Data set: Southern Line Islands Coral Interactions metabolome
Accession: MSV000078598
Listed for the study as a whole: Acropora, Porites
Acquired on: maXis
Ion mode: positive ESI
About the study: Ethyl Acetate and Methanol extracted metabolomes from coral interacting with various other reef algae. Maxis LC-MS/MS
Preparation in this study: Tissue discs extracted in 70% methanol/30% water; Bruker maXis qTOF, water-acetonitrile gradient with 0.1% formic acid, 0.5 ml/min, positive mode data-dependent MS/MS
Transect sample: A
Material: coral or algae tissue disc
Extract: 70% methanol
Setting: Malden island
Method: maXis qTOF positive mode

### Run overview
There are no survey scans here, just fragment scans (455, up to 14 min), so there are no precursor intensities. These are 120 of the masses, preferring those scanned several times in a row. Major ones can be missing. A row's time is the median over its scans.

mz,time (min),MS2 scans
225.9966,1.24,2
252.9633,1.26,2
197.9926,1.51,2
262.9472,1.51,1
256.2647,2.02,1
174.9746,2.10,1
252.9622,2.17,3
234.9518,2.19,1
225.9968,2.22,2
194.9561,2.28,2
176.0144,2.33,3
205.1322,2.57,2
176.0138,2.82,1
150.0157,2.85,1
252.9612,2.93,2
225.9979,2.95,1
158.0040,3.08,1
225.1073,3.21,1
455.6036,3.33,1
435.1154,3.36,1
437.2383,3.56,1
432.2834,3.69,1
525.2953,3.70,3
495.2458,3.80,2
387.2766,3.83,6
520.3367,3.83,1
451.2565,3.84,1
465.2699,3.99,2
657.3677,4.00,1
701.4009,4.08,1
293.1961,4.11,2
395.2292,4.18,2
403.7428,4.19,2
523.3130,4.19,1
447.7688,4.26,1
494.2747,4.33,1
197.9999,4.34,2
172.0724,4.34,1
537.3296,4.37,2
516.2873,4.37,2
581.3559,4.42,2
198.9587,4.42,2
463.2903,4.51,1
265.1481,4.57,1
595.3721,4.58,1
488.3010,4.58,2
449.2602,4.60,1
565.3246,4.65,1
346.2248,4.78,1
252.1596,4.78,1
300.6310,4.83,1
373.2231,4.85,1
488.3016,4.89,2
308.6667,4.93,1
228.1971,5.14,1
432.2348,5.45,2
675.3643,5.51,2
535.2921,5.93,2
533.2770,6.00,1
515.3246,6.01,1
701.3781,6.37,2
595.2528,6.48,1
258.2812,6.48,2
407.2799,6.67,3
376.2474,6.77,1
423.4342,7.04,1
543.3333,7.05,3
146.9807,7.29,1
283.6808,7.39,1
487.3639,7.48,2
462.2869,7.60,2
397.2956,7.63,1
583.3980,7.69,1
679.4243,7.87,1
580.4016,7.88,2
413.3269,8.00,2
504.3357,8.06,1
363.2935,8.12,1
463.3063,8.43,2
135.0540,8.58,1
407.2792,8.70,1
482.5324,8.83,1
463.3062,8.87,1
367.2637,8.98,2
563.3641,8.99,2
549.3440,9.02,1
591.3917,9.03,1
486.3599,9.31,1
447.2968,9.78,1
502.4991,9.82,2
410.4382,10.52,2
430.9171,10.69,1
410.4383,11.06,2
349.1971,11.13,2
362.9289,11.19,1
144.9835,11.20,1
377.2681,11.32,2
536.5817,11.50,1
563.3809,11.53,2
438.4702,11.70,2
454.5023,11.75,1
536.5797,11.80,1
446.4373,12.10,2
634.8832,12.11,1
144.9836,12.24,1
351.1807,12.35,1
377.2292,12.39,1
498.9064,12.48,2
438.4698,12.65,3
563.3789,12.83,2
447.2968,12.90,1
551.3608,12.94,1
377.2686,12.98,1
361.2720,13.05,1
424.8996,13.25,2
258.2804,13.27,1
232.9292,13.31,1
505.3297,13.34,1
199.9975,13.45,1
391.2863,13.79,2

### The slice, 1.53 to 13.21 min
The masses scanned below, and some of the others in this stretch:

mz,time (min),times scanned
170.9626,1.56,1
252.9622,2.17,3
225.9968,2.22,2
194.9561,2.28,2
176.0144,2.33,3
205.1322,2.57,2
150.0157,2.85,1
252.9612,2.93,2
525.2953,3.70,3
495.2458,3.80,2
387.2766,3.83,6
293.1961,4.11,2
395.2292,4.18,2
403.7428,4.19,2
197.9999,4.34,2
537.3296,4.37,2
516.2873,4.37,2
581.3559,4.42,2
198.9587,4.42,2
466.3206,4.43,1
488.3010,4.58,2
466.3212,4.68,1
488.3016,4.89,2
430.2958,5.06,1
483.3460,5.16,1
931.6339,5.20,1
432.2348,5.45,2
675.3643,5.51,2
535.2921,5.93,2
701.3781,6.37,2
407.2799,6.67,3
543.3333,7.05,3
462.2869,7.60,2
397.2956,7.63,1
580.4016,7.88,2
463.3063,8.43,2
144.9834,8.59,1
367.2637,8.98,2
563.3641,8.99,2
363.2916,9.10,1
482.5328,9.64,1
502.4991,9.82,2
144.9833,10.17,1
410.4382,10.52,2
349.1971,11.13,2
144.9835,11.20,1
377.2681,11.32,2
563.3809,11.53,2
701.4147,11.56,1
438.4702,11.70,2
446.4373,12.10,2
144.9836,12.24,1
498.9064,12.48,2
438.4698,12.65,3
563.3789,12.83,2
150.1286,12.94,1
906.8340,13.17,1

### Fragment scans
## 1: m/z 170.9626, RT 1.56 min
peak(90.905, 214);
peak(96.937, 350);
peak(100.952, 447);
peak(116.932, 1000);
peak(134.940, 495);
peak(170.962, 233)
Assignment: Likely inorganic or metal-containing ion. This scan alone may not settle the call. Confidence 0.69.

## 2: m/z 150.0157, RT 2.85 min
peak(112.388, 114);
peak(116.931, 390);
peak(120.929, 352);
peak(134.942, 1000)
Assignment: Likely inorganic or metal-containing ion. Confidence 0.80.

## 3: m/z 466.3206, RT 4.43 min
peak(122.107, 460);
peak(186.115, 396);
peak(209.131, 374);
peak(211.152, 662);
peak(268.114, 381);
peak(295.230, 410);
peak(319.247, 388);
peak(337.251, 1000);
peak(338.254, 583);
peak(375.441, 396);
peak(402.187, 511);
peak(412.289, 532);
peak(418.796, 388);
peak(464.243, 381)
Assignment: Tentative composition C26H44NO6+. Much of the strong signal is not assigned to this ion.

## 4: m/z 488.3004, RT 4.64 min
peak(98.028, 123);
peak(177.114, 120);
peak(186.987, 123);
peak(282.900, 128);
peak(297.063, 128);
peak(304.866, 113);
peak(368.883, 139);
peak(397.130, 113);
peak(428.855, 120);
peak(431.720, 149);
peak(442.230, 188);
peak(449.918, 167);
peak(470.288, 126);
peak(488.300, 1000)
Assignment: Tentative composition C26H43NNaO6+. Another ion of the same compound would help confirm this.

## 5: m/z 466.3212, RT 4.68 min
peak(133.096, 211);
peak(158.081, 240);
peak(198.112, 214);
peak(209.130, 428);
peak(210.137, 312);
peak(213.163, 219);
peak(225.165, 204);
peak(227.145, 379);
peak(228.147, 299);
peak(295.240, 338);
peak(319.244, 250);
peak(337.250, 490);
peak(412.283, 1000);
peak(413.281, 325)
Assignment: Likely glycocholic acid, CC(CCC(=O)NCC(=O)O)C1CCC2C3C(O)CC4CC(O)CCC4(C)C3CC(O)C12C or a close isomer (C26H43NO6, [M+H]+). Confidence 0.88.
Peak assignments: m/z 158.081 C7H12NO3+ | m/z 198.112 C10H16NO3+ | m/z 213.163 C16H21+ | m/z 225.165 C17H21+ | m/z 227.145 C16H19O+ | m/z 319.244 C24H31+ | m/z 337.250 C24H33O+ | m/z 412.283 C26H38NO3+ (loss of 3 H2O)
Candidates for C26H43NO6 [M+H]+, with the chance of each: glycocholic acid, CC(CCC(=O)NCC(=O)O)C1CCC2C3C(O)CC4CC(O)CCC4(C)C3CC(O)C12C (10%) | CC(CCC(=O)NCC(=O)O)C1CCC2C3C(O)CC4CC(O)CCC4(C)C3CC(C)C12O (5%) | CC(CCC(=O)NCC(=O)O)C1CCC2C3(O)CCC4CC(O)CCC4(C)C3CC(O)C12C (4%) | CC(CCC(=O)NCC(=O)O)C1CCC2C3CC(O)C4CC(O)CCC4(C)C3CC(O)C12C (3%) | CC(CCC(=O)NCC(=O)O)C1CCC2C3CC(O)C4C(O)CCCC4(C)C3CC(O)C12C (3%) | not listed (75%)

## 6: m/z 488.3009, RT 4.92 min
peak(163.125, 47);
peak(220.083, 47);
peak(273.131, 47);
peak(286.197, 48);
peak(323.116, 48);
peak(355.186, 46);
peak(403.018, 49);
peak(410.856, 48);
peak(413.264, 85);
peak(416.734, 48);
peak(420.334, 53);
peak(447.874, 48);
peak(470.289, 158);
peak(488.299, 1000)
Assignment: Tentative composition C26H43NNaO6+. The call may need more than this one scan.

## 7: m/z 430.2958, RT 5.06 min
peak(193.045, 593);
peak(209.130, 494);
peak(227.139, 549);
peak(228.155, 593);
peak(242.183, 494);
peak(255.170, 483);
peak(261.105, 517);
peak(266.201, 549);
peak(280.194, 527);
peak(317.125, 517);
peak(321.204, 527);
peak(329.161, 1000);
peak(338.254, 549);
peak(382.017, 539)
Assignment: Tentative composition C26H40NO4+. This scan alone may not settle the call. Much of the strong signal is not assigned to this ion.

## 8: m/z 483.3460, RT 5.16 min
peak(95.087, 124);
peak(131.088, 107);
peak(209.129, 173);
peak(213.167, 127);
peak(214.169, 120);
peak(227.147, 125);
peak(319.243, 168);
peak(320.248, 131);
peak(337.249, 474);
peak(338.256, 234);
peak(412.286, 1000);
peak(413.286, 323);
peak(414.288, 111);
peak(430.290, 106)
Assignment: [M+NH4]+ of C26H43NO6: glycocholic acid, CC(CCC(=O)NCC(=O)O)C1CCC2C3C(O)CC4CC(O)CCC4(C)C3CC(O)C12C, or an isomer much like it. Confidence 0.96.
Peak assignments: m/z 95.087 C7H11+ | m/z 209.129 C11H17N2O2+ | m/z 319.243 C24H31+ | m/z 412.286 C26H38NO3+ | m/z 413.286 C23H41O6+ (loss of C3H6N2)
Candidates for C26H43NO6 [M+NH4]+, with the chance of each: glycocholic acid, CC(CCC(=O)NCC(=O)O)C1CCC2C3C(O)CC4CC(O)CCC4(C)C3CC(O)C12C (48%) | CC(CCC(=O)NCC(=O)O)C1CCC2C3(O)CCC4CC(O)CCC4(C)C3CC(O)C12C (9%) | CC(CCC(=O)NCC(=O)O)C1CCC2C3CC(O)C4CC(O)CCC4(C)C3CC(O)C12C (6%) | glycohyocholic acid, CC(CCC(=O)NCC(=O)O)C1CCC2C3C(O)C(O)C4CC(O)CCC4(C)C3CCC12C (4%) | not listed (33%)

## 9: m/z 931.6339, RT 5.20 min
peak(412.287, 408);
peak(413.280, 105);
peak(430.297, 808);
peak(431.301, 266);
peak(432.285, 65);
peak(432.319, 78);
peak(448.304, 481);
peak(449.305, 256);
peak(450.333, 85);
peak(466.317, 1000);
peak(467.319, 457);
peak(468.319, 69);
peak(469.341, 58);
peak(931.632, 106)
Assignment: Comes out with scan 8, and together they fit one molecule, C26H43NO6, as [M+NH4]+ there and [2M+H]+ here. That would make the ion C52H87N2O12+.
Peak assignments: m/z 430.297 C26H40NO4+ | m/z 450.333 C30H44NO2+ | m/z 466.317 C26H44NO6+ | m/z 931.632 C52H87N2O12+ (precursor)

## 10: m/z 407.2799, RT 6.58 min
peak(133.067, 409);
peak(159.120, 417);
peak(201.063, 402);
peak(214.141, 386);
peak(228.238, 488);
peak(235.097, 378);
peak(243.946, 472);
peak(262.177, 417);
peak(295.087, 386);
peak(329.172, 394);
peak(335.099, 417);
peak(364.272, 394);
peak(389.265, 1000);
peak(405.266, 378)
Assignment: Tentative composition C24H39O5+. Much of the strong signal is not assigned to this ion.

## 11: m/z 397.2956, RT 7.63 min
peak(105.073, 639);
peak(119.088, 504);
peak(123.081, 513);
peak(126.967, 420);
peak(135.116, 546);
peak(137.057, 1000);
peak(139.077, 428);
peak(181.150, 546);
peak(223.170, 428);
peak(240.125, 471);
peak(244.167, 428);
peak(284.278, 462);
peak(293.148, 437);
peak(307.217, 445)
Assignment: Tentative composition C23H41O5+. Much of the strong signal is not assigned to this ion.

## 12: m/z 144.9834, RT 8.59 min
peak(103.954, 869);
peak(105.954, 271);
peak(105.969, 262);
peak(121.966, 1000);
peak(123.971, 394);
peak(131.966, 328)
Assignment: Tentative composition C5H2N2NaS+. The call may need more than this one scan. Much of the strong signal is not assigned to this ion.

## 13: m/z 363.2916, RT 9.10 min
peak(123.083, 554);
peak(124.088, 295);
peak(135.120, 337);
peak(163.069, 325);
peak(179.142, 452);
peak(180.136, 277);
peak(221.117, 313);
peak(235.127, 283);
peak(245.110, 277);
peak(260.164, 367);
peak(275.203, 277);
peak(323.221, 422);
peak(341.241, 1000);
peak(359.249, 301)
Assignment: Tentative composition C23H39O3+. The call may need more than this one scan. Much of the strong signal is not assigned to this ion.

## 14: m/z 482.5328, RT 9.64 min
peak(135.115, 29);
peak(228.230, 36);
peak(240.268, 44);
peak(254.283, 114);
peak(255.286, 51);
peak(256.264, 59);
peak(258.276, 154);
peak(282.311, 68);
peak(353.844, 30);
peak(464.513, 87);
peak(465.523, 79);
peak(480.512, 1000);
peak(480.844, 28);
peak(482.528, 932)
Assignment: Likely formula C32H67NO ([M+H]+, ion C32H68NO+).

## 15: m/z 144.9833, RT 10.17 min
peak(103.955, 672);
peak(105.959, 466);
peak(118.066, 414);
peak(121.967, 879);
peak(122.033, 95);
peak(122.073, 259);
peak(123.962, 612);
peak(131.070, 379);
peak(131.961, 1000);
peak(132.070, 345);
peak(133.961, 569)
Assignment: Likely inorganic or metal-containing ion. Confidence 0.80.

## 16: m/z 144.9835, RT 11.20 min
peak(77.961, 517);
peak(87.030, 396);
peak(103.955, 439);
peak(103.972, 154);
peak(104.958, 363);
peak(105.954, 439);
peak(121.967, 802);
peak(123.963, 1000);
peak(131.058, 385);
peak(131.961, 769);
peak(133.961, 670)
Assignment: Likely inorganic or metal-containing ion. Confidence 0.80.

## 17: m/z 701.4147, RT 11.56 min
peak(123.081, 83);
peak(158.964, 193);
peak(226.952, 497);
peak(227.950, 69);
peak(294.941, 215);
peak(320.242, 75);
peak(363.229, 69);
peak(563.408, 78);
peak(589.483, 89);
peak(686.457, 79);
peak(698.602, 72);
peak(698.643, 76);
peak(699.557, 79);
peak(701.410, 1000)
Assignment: Tentative composition C42H63KO4P+. Another ion of the same compound would help confirm this.

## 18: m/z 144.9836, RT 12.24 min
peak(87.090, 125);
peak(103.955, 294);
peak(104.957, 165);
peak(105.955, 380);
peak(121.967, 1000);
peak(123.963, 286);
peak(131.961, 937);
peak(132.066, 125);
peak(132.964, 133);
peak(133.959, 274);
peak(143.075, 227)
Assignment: Likely iron adduct ion: FeC3H7NO2+. Confidence 0.95.

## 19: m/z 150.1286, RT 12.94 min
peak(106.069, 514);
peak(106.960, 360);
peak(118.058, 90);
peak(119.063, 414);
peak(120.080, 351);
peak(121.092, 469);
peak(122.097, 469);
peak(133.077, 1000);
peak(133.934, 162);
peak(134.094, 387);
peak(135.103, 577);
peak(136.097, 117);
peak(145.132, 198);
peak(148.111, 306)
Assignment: Tentative composition C10H16N+. Much of the strong signal is not assigned to this ion.

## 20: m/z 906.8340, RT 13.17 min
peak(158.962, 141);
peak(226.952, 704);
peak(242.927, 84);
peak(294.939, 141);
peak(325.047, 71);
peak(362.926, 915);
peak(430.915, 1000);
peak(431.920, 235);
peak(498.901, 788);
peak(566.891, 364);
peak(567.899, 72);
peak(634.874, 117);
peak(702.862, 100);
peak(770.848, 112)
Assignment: Likely salt cluster ion: C13H13O26Na14+. Confidence 0.90.

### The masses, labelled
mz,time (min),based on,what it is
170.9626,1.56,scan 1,probably an inorganic or metal-containing ion
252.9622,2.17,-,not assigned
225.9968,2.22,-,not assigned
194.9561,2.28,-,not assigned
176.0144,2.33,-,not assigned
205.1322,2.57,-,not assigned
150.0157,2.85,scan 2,probably an inorganic or metal-containing ion
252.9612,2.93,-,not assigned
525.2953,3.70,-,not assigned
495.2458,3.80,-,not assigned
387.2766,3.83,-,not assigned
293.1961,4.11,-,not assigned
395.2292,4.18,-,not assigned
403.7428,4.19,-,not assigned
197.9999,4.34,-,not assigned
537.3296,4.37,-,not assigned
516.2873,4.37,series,"probably an ethoxylated polymer, one of a series 44.026 Da apart in neutral mass"
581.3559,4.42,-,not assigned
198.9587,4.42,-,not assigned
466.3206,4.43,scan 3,tentatively C26H44NO6+ (the spectrum may be mixed)
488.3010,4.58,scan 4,tentatively C26H43NNaO6+
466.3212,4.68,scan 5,"likely glycocholic acid or an isomer, C26H43NO6 [M+H]+"
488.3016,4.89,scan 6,tentatively C26H43NNaO6+
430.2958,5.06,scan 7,tentatively C26H40NO4+ (the spectrum may be mixed)
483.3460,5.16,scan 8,"glycocholic acid or an isomer, C26H43NO6 [M+NH4]+"
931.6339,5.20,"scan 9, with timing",probably [2M+H]+ of the molecule that gives 483.3460 (glycocholic acid or an isomer)
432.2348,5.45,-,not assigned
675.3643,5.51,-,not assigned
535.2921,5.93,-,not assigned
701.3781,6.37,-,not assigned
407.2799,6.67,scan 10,tentatively C24H39O5+ (the spectrum may be mixed)
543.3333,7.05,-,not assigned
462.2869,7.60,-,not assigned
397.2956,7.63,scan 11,tentatively C23H41O5+ (the spectrum may be mixed)
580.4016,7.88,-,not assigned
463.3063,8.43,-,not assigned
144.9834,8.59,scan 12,tentatively C5H2N2NaS+ (the spectrum may be mixed)
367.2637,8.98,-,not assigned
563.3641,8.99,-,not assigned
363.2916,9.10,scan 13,tentatively C23H39O3+ (the spectrum may be mixed)
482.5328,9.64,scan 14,probably C32H67NO [M+H]+
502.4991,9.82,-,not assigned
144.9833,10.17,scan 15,probably an inorganic or metal-containing ion
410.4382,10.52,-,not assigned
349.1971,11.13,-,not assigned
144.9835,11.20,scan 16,probably an inorganic or metal-containing ion
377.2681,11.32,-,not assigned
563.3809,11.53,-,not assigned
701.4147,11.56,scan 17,tentatively C42H63KO4P+
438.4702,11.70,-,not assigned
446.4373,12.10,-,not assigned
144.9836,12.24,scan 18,probably an iron adduct ion
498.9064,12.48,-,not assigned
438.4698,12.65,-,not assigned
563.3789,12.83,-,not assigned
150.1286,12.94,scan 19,tentatively C10H16N+ (the spectrum may be mixed)
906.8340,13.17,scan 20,probably a salt cluster ion

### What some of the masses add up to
- At 5.16 min, 2 masses probably come from one molecule, glycocholic acid or an isomer (C26H43NO6): 483.3460 [M+NH4]+ and 931.6339 [2M+H]+.